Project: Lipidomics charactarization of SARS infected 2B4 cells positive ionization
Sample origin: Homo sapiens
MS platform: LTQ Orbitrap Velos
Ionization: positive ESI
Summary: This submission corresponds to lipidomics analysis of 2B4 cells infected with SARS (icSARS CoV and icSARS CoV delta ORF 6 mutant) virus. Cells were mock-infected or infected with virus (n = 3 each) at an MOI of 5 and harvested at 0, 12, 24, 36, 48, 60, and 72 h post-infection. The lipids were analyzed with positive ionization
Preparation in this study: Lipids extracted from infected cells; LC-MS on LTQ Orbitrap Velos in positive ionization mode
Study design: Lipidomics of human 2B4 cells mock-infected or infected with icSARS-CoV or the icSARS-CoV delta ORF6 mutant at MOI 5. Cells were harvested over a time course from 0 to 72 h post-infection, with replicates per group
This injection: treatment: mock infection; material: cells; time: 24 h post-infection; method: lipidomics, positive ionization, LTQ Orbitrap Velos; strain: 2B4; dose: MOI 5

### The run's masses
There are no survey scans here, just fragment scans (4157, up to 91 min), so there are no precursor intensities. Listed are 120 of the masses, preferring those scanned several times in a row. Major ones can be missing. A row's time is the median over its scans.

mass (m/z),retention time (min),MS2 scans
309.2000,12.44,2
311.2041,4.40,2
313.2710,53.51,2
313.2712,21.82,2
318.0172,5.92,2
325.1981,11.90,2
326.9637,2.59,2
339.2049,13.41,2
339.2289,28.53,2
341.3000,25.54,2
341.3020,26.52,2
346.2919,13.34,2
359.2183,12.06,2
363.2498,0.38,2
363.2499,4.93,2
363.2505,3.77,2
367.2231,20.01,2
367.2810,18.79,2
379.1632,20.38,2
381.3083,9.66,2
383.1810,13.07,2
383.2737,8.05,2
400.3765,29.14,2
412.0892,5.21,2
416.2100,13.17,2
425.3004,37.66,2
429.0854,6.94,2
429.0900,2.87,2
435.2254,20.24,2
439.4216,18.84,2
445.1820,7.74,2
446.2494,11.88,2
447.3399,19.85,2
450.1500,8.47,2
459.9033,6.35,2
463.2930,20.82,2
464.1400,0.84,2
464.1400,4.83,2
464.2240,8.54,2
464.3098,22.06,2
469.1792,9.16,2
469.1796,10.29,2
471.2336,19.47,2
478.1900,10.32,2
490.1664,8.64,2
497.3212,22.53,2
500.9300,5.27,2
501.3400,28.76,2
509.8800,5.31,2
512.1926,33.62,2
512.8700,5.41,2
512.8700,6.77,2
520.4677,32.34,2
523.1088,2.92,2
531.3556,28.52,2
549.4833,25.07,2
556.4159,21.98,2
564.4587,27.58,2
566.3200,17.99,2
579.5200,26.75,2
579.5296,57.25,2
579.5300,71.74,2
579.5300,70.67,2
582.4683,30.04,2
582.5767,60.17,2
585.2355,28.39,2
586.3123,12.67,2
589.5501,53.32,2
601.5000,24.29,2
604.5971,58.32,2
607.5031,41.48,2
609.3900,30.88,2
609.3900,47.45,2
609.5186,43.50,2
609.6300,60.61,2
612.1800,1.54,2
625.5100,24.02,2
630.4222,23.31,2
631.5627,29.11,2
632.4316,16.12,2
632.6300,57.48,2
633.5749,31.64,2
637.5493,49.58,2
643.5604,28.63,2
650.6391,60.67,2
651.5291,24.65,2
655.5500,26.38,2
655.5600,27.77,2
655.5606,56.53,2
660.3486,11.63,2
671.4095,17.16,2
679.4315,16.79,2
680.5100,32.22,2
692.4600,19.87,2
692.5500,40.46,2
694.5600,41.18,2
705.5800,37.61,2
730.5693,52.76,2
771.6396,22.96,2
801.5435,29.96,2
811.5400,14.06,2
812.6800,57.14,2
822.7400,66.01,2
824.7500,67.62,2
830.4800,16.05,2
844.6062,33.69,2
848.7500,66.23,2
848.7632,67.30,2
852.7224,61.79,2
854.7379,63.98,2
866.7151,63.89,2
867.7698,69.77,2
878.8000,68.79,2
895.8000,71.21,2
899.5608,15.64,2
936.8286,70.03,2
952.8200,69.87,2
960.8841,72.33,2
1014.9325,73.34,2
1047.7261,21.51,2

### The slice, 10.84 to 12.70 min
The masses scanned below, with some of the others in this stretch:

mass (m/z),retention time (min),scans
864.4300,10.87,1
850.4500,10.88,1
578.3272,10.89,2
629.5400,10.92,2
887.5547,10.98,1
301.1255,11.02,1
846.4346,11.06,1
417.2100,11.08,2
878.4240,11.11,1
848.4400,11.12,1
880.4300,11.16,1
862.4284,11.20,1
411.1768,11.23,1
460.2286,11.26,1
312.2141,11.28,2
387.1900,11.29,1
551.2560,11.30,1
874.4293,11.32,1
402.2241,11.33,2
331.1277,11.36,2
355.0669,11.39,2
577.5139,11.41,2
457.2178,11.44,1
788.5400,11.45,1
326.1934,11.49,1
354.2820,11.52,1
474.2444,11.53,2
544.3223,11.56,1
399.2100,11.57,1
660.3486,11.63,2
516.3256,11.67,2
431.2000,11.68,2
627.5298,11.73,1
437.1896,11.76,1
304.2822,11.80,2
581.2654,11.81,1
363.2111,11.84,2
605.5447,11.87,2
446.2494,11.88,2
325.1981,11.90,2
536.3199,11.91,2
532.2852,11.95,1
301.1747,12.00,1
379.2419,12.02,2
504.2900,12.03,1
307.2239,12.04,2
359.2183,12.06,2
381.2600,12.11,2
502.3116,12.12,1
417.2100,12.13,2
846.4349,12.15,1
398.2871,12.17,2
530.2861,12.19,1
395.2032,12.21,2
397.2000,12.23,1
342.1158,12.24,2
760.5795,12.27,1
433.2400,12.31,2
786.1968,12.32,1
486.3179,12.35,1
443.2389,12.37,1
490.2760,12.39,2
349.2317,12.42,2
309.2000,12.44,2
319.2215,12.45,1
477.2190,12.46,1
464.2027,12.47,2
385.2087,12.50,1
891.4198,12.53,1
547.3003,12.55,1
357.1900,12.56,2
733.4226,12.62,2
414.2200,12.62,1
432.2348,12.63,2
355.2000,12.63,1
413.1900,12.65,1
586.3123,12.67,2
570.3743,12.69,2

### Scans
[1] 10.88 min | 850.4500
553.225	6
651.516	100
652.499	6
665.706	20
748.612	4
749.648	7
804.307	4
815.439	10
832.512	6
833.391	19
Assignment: Tentative composition C42H69NNaO15+. This scan alone may not settle the call. Some main peaks are unassigned, so the spectrum may be mixed.

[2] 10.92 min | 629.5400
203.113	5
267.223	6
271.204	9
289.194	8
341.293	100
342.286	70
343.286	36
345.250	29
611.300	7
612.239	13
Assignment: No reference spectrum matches. Ranked ion formulas (unconfirmed): C36H73N2O6+, score 0.49.

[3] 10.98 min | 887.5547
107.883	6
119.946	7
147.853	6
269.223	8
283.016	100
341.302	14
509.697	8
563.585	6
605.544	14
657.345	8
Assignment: Likely the lipid PI 36:1 (C45H85O13P, [M+Na]+). Confidence 0.85.
Peaks: m/z 283.016 C6H13NaO9P+; m/z 341.302 C21H41O3+

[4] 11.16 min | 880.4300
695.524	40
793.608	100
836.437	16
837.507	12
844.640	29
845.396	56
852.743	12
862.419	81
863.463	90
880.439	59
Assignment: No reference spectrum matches. Formula: undetermined. Mass differences fit H2O to 862.419, H2O + NH3 to 845.396.

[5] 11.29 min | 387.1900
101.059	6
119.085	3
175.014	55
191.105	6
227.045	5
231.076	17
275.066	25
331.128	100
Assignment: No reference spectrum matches. Ranked ion formulas (unconfirmed): C19H32O6P+, score 0.60. Assuming C19H32O6P+: assigned product ions: 331.128 C15H24O6P+, 275.066 C11H16O6P+, 231.076 C10H16O4P+, 227.045 C10H12O4P+, 191.105 C12H15O2+, 175.014 C6H8O4P+, 101.059 C5H9O2+. Mass differences fit C4H8 to 331.128.

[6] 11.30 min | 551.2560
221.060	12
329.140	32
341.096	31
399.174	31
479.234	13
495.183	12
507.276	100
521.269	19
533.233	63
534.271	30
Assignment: Tentative composition C30H40NaO8+.

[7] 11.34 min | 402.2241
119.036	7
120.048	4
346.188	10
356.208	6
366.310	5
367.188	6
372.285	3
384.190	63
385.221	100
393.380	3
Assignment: Tentative composition C23H32NO5+. Confidence 0.78.
Peaks: m/z 367.188 C23H27O4+ (H2O + NH3 lost); m/z 384.190 C23H28O5+•; m/z 385.221 C23H31NO4+•

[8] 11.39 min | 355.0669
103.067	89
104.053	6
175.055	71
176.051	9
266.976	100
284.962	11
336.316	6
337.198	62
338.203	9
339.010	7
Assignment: Likely siloxane background ion. This scan alone may not settle the call. Confidence 0.93.

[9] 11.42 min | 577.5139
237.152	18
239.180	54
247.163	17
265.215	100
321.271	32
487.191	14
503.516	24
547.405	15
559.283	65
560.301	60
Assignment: Tentative composition C37H69O4+.

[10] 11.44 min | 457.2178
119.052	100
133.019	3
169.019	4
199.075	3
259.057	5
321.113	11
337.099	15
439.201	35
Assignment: Tentative composition C26H33O7+. This ion alone may not settle the call. Some main peaks are unassigned, so the spectrum may be mixed.

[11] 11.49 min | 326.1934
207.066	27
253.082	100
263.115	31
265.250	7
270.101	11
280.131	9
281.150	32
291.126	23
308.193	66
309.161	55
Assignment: Composition C17H28NO5+; not identified further. This scan alone may not settle the call. Some main peaks are unassigned, so the spectrum may be mixed.

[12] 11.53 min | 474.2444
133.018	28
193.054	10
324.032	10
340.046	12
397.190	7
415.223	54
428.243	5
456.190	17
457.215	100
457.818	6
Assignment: Tentative composition C26H36NO7+. Some main peaks are unassigned, so the spectrum may be mixed.

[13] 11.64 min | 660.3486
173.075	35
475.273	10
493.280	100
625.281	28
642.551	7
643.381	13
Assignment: Composition C39H50NO8+; not identified further. This scan alone may not settle the call. Confidence 0.96.
Peaks: m/z 493.280 C30H39NO5+•

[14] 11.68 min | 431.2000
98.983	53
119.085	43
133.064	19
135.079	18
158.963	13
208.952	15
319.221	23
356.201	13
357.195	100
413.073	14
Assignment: Tentative composition C22H32NaO7+. This scan alone may not settle the call.

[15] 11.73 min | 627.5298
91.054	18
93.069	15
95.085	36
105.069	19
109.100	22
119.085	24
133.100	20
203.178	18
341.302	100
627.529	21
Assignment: C41H71O4+; most likely C41H72O5 as [M+H-H2O]+. No structure assigned. Confidence 0.95.
Peaks: m/z 91.054 C7H7+; m/z 93.069 C7H9+; m/z 95.085 C7H11+; m/z 105.069 C8H9+; m/z 109.100 C8H13+; m/z 119.085 C9H11+; m/z 133.100 C10H13+; m/z 203.178 C15H23+; m/z 341.302 C21H41O3+; m/z 627.529 C41H71O4+ (precursor)

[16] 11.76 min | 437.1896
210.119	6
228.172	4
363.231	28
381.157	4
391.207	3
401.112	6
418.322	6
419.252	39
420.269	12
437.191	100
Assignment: Tentative composition C24H30NaO6+. This scan alone may not settle the call.

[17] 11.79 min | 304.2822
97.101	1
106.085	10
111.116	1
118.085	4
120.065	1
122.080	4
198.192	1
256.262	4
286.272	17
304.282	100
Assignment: Tentatively N,N-bis(2-hydroxyethyl)tridecan-1-amine oxide, CCCCCCCCCCCCC[N+]([O-])(CCO)CCO or a related isomer (C17H37NO3, [M+H]+). Confidence 0.68.
Peaks: m/z 97.101 C7H13+; m/z 106.085 C4H12NO2+ (C13H26O lost); m/z 111.116 C8H15+; m/z 118.085 C5H12NO2+ (C12H26O lost); m/z 120.065 C4H10NO3+ (C13H28 lost); m/z 122.080 C4H12NO3+ (C13H26 lost); m/z 256.262 C16H34NO+ (CH4O2 lost); m/z 286.272 C17H36NO2+ (H2O lost); m/z 304.282 C17H38NO3+ (precursor)

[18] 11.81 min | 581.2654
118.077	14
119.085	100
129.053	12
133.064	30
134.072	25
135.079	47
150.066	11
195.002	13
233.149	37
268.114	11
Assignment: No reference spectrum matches. Formula: undetermined. Low-mass fragments fit 135.079 C9H11O+, 119.085 C9H11+.

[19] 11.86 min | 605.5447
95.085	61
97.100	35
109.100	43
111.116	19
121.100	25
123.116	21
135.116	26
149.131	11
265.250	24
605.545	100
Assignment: C39H73O4+; most likely C39H74O5 as [M+H-H2O]+. No structure assigned. Confidence 0.95. Class: Glycerolipids.
Peaks: m/z 95.085 C7H11+; m/z 97.100 C7H13+; m/z 109.100 C8H13+; m/z 111.116 C8H15+; m/z 121.100 C9H13+; m/z 123.116 C9H15+; m/z 135.116 C10H15+; m/z 149.131 C11H17+; m/z 265.250 C18H33O+; m/z 605.545 C39H73O4+ (precursor)

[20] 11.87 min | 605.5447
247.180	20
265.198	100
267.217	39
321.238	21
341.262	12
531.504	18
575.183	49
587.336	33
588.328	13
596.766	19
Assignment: Composition C39H73O4+; not identified further. This scan alone may not settle the call.

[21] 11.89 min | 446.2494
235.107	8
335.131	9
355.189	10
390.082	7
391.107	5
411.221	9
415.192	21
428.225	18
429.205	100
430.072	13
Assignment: Tentative composition C25H36NO6+. This scan alone may not settle the call. Some main peaks are unassigned, so the spectrum may be mixed.

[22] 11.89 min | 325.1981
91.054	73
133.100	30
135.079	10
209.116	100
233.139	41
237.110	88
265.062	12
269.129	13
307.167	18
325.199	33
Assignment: C18H29O5+; most likely C18H28O5 as [M+H]+. No structure assigned. This scan alone may not settle the call. Confidence 0.75.
Peaks: m/z 91.054 C7H7+; m/z 133.100 C10H13+ (C8H16O5 lost); m/z 135.079 C9H11O+ (C9H18O4 lost); m/z 209.116 C12H17O3+ (C6H12O2 lost); m/z 237.110 C13H17O4+ (C5H12O lost); m/z 325.199 C18H29O5+ (precursor)

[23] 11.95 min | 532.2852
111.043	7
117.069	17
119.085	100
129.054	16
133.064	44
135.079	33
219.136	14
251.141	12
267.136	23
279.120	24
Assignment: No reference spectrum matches. Ranked ion formulas (unconfirmed): C29H42NO8+, score 0.69. Assuming C29H42NO8+: assigned ions: 279.120 C15H19O5+, 267.136 C18H19O2+, 251.141 C18H19O+, 219.136 C14H19O2+, 135.079 C9H11O+, 133.064 C9H9O+, 129.054 C6H9O3+, 119.085 C9H11+, 117.069 C9H9+, 111.043 C6H7O2+.

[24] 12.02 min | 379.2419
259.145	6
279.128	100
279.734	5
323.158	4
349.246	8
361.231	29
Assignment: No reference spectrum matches. Ranked ion formulas (unconfirmed): C17H35N2O7+, score 0.56. If right, neutral C17H34N2O7, [M+H]+. Mass differences fit H2O to 361.231.

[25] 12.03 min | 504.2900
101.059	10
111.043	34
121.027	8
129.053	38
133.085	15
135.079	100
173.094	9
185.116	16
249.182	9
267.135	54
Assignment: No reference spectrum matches. Formula: undetermined. Low-mass fragments fit 135.079 C9H11O+, 133.085 C6H13O3+, 129.053 C6H9O3+, 111.043 C6H7O2+.

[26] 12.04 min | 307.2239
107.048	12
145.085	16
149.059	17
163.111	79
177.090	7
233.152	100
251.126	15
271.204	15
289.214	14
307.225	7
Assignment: Composition C19H31O3+; not identified further. Confidence 1.00.
Peaks: m/z 107.048 C7H7O+; m/z 145.085 C7H13O3+ (C12H18 lost); m/z 149.059 C9H9O2+ (C10H22O lost); m/z 163.111 C11H15O+ (C8H16O2 lost); m/z 177.090 C11H13O2+ (C8H18O lost); m/z 233.152 C15H21O2+ (C4H10O lost); m/z 271.204 C19H27O+ (2 H2O lost); m/z 289.214 C19H29O2+ (H2O lost); m/z 307.225 C19H31O3+ (precursor)

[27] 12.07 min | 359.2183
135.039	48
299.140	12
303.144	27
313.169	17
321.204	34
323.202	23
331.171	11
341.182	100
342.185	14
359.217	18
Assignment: Tentative composition C22H31O4+. This scan alone may not settle the call. Some main peaks are unassigned, so the spectrum may be mixed.

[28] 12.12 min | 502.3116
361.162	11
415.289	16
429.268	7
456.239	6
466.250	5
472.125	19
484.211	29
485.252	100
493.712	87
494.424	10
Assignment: Tentative composition C29H44NO6+. This scan alone may not settle the call. Some main peaks are unassigned, so the spectrum may be mixed.

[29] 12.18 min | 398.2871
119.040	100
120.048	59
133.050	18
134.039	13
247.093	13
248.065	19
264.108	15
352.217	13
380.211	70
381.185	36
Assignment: Tentative composition C22H40NO5+. This scan alone may not settle the call. Some main peaks are unassigned, so the spectrum may be mixed.

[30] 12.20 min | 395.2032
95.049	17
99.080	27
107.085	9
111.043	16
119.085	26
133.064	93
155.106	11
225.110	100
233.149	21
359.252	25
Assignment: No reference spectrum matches. Formula: undetermined. Low-mass fragments fit 155.106 C9H15O2+, 119.085 C9H11+, 111.043 C6H7O2+, 107.085 C8H11+, 99.080 C6H11O+, 95.049 C6H7O+.

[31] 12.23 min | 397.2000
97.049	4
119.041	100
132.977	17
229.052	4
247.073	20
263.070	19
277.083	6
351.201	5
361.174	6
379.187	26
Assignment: Tentative composition C22H26FN4O2+. This scan alone may not settle the call. Some main peaks are unassigned, so the spectrum may be mixed.

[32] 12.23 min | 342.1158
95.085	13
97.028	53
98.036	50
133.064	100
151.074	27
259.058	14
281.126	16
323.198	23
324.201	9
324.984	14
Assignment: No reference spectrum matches. Ranked ion formulas (unconfirmed): C15H20NO8+, score 0.47. Low-mass fragments fit 97.028 C5H5O2+, 95.085 C7H11+.

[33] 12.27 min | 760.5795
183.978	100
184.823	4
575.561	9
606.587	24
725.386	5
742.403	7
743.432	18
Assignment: Likely the lipid PC 34:1 (C42H82NO8P, [M+H]+). Confidence 0.71.

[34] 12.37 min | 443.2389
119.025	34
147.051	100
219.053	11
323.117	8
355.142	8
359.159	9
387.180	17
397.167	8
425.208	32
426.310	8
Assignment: Tentative composition C26H35O6+. This scan alone may not settle the call. Some main peaks are unassigned, so the spectrum may be mixed.

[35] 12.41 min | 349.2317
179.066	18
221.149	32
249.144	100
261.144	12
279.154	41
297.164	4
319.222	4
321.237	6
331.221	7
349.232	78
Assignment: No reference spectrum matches. Ranked ion formulas (unconfirmed): C19H34NaO4+, score 0.37.

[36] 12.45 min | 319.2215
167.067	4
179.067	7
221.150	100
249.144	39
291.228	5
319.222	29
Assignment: C18H32NaO3+; most likely C18H32O3 as [M+Na]+. No structure assigned. This scan alone may not settle the call. Confidence 0.76.
Peaks: m/z 167.067 C7H12NaO3+ (C11H20 lost); m/z 179.067 C8H12NaO3+ (C10H20 lost); m/z 221.150 C12H22NaO2+ (C6H10O lost); m/z 249.144 C13H22NaO3+ (C5H10 lost); m/z 291.228 C17H32NaO2+ (CO lost); m/z 319.222 C18H32NaO3+ (precursor)

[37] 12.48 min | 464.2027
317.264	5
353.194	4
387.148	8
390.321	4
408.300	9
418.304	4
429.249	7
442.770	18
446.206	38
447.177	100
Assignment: Tentative composition C27H30NO6+. Confidence 0.55.
Peaks: m/z 447.177 C27H27O6+ (NH3 lost)

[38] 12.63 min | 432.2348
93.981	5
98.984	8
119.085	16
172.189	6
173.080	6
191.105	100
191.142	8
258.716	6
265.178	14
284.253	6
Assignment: C24H34NO6+; most likely C24H30O6 as [M+NH4]+. No structure assigned. Confidence 0.93.
Structure candidates for C24H30O6 [M+NH4]+, most likely first: CC(C)(c1ccc(OCC(O)COCC2CO2)cc1)c1ccc(OCC2CO2)cc1: 0.13; something else: 0.87
Peaks: m/z 119.085 C9H11+; m/z 173.080 C8H13O4+; m/z 191.105 C12H15O2+; m/z 191.142 C13H19O+; m/z 265.178 C16H25O3+ (C8H9NO3 lost)

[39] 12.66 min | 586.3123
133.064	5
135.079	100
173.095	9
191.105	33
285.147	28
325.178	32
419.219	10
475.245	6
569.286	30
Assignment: C36H44NO6+; most likely C36H40O6 as [M+NH4]+. No structure assigned. Confidence 0.97.
Structure candidates for C36H40O6 [M+NH4]+, most likely first: CC(C)(c1ccc(O)cc1)c1ccc(OCC(O)COc2ccc(C(C)(C)c3ccc(OCC4CO4)cc3)cc2)cc1: 0.56; CC1(C)c2ccc(cc2)OCC(O)COc2ccc(cc2)C(C)(C)c2ccc(cc2)OCC(O)COc2ccc1cc2: 0.12; something else: 0.32
Peaks: m/z 133.064 C9H9O+; m/z 135.079 C9H11O+; m/z 173.095 C12H13O+; m/z 191.105 C12H15O2+; m/z 285.147 C18H21O3+; m/z 325.178 C21H25O3+; m/z 419.219 C27H31O4+ (C9H13NO2 lost); m/z 475.245 C30H35O5+ (C6H9NO lost); m/z 569.286 C36H41O6+ (NH3 lost)

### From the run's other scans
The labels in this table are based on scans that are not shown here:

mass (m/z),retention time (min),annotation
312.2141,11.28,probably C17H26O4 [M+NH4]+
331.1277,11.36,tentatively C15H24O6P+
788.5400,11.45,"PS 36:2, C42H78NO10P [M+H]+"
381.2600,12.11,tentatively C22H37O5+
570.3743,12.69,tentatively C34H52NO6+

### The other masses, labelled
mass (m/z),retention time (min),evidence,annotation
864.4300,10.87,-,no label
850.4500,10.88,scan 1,tentatively C42H69NNaO15+ (the spectrum may be mixed)
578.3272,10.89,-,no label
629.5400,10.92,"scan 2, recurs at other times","no label (perhaps background, or a peak's tail)"
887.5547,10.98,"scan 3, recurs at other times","likely PI 36:1, C45H85O13P [M+Na]+ (perhaps background, or a peak's tail)"
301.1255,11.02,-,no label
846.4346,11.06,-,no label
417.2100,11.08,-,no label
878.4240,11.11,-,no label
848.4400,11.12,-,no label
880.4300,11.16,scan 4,no label
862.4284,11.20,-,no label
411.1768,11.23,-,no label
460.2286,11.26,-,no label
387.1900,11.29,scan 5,no label
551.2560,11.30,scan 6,tentatively C30H40NaO8+
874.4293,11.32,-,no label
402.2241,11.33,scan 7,tentatively C23H32NO5+
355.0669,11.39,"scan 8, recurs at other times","probably a siloxane background ion (perhaps background, or a peak's tail)"
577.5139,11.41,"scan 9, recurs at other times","tentatively C37H69O4+ (perhaps background, or a peak's tail)"
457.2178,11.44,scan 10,tentatively C26H33O7+ (the spectrum may be mixed)
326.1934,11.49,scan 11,probably C17H28NO5+ (the spectrum may be mixed)
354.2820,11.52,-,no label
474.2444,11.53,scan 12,tentatively C26H36NO7+ (the spectrum may be mixed)
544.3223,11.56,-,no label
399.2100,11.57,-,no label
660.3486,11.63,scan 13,probably C39H50NO8+
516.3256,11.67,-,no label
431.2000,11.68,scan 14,tentatively C22H32NaO7+
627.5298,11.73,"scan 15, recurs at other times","probably C41H72O5 [M+H-H2O]+ (perhaps background, or a peak's tail)"
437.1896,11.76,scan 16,tentatively C24H30NaO6+
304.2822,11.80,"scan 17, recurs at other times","tentatively N,N-bis(2-hydroxyethyl)tridecan-1-amine oxide or an isomer, C17H37NO3 [M+H]+, usually a lab contaminant (perhaps background, or a peak's tail)"
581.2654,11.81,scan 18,no label
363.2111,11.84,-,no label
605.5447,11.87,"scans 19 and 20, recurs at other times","probably C39H74O5 [M+H-H2O]+ (perhaps background, or a peak's tail)"
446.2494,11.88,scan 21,tentatively C25H36NO6+ (the spectrum may be mixed)
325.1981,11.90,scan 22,probably C18H28O5 [M+H]+
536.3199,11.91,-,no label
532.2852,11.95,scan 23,no label
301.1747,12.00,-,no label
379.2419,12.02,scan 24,no label
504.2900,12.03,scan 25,no label
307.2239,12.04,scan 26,C19H31O3+
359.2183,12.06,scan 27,tentatively C22H31O4+ (the spectrum may be mixed)
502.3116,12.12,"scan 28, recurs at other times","tentatively C29H44NO6+ (the spectrum may be mixed) (perhaps background, or a peak's tail)"
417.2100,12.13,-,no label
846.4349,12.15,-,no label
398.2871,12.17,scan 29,tentatively C22H40NO5+ (the spectrum may be mixed)
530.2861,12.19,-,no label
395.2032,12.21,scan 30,no label
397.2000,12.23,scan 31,tentatively C22H26FN4O2+ (the spectrum may be mixed)
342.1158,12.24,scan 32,no label
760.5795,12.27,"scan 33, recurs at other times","likely PC 34:1, C42H82NO8P [M+H]+ (perhaps background, or a peak's tail)"
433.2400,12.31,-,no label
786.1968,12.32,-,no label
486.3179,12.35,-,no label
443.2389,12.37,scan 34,tentatively C26H35O6+ (the spectrum may be mixed)
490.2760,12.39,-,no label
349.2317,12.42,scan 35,no label
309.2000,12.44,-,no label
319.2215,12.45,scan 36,probably C18H32O3 [M+Na]+
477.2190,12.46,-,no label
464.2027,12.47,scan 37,tentatively C27H30NO6+
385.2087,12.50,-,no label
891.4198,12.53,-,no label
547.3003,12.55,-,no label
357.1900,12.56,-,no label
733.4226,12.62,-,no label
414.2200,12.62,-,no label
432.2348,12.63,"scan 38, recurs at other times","probably C24H30O6 [M+NH4]+ (perhaps background, or a peak's tail)"
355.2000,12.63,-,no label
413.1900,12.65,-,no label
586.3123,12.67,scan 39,probably C36H40O6 [M+NH4]+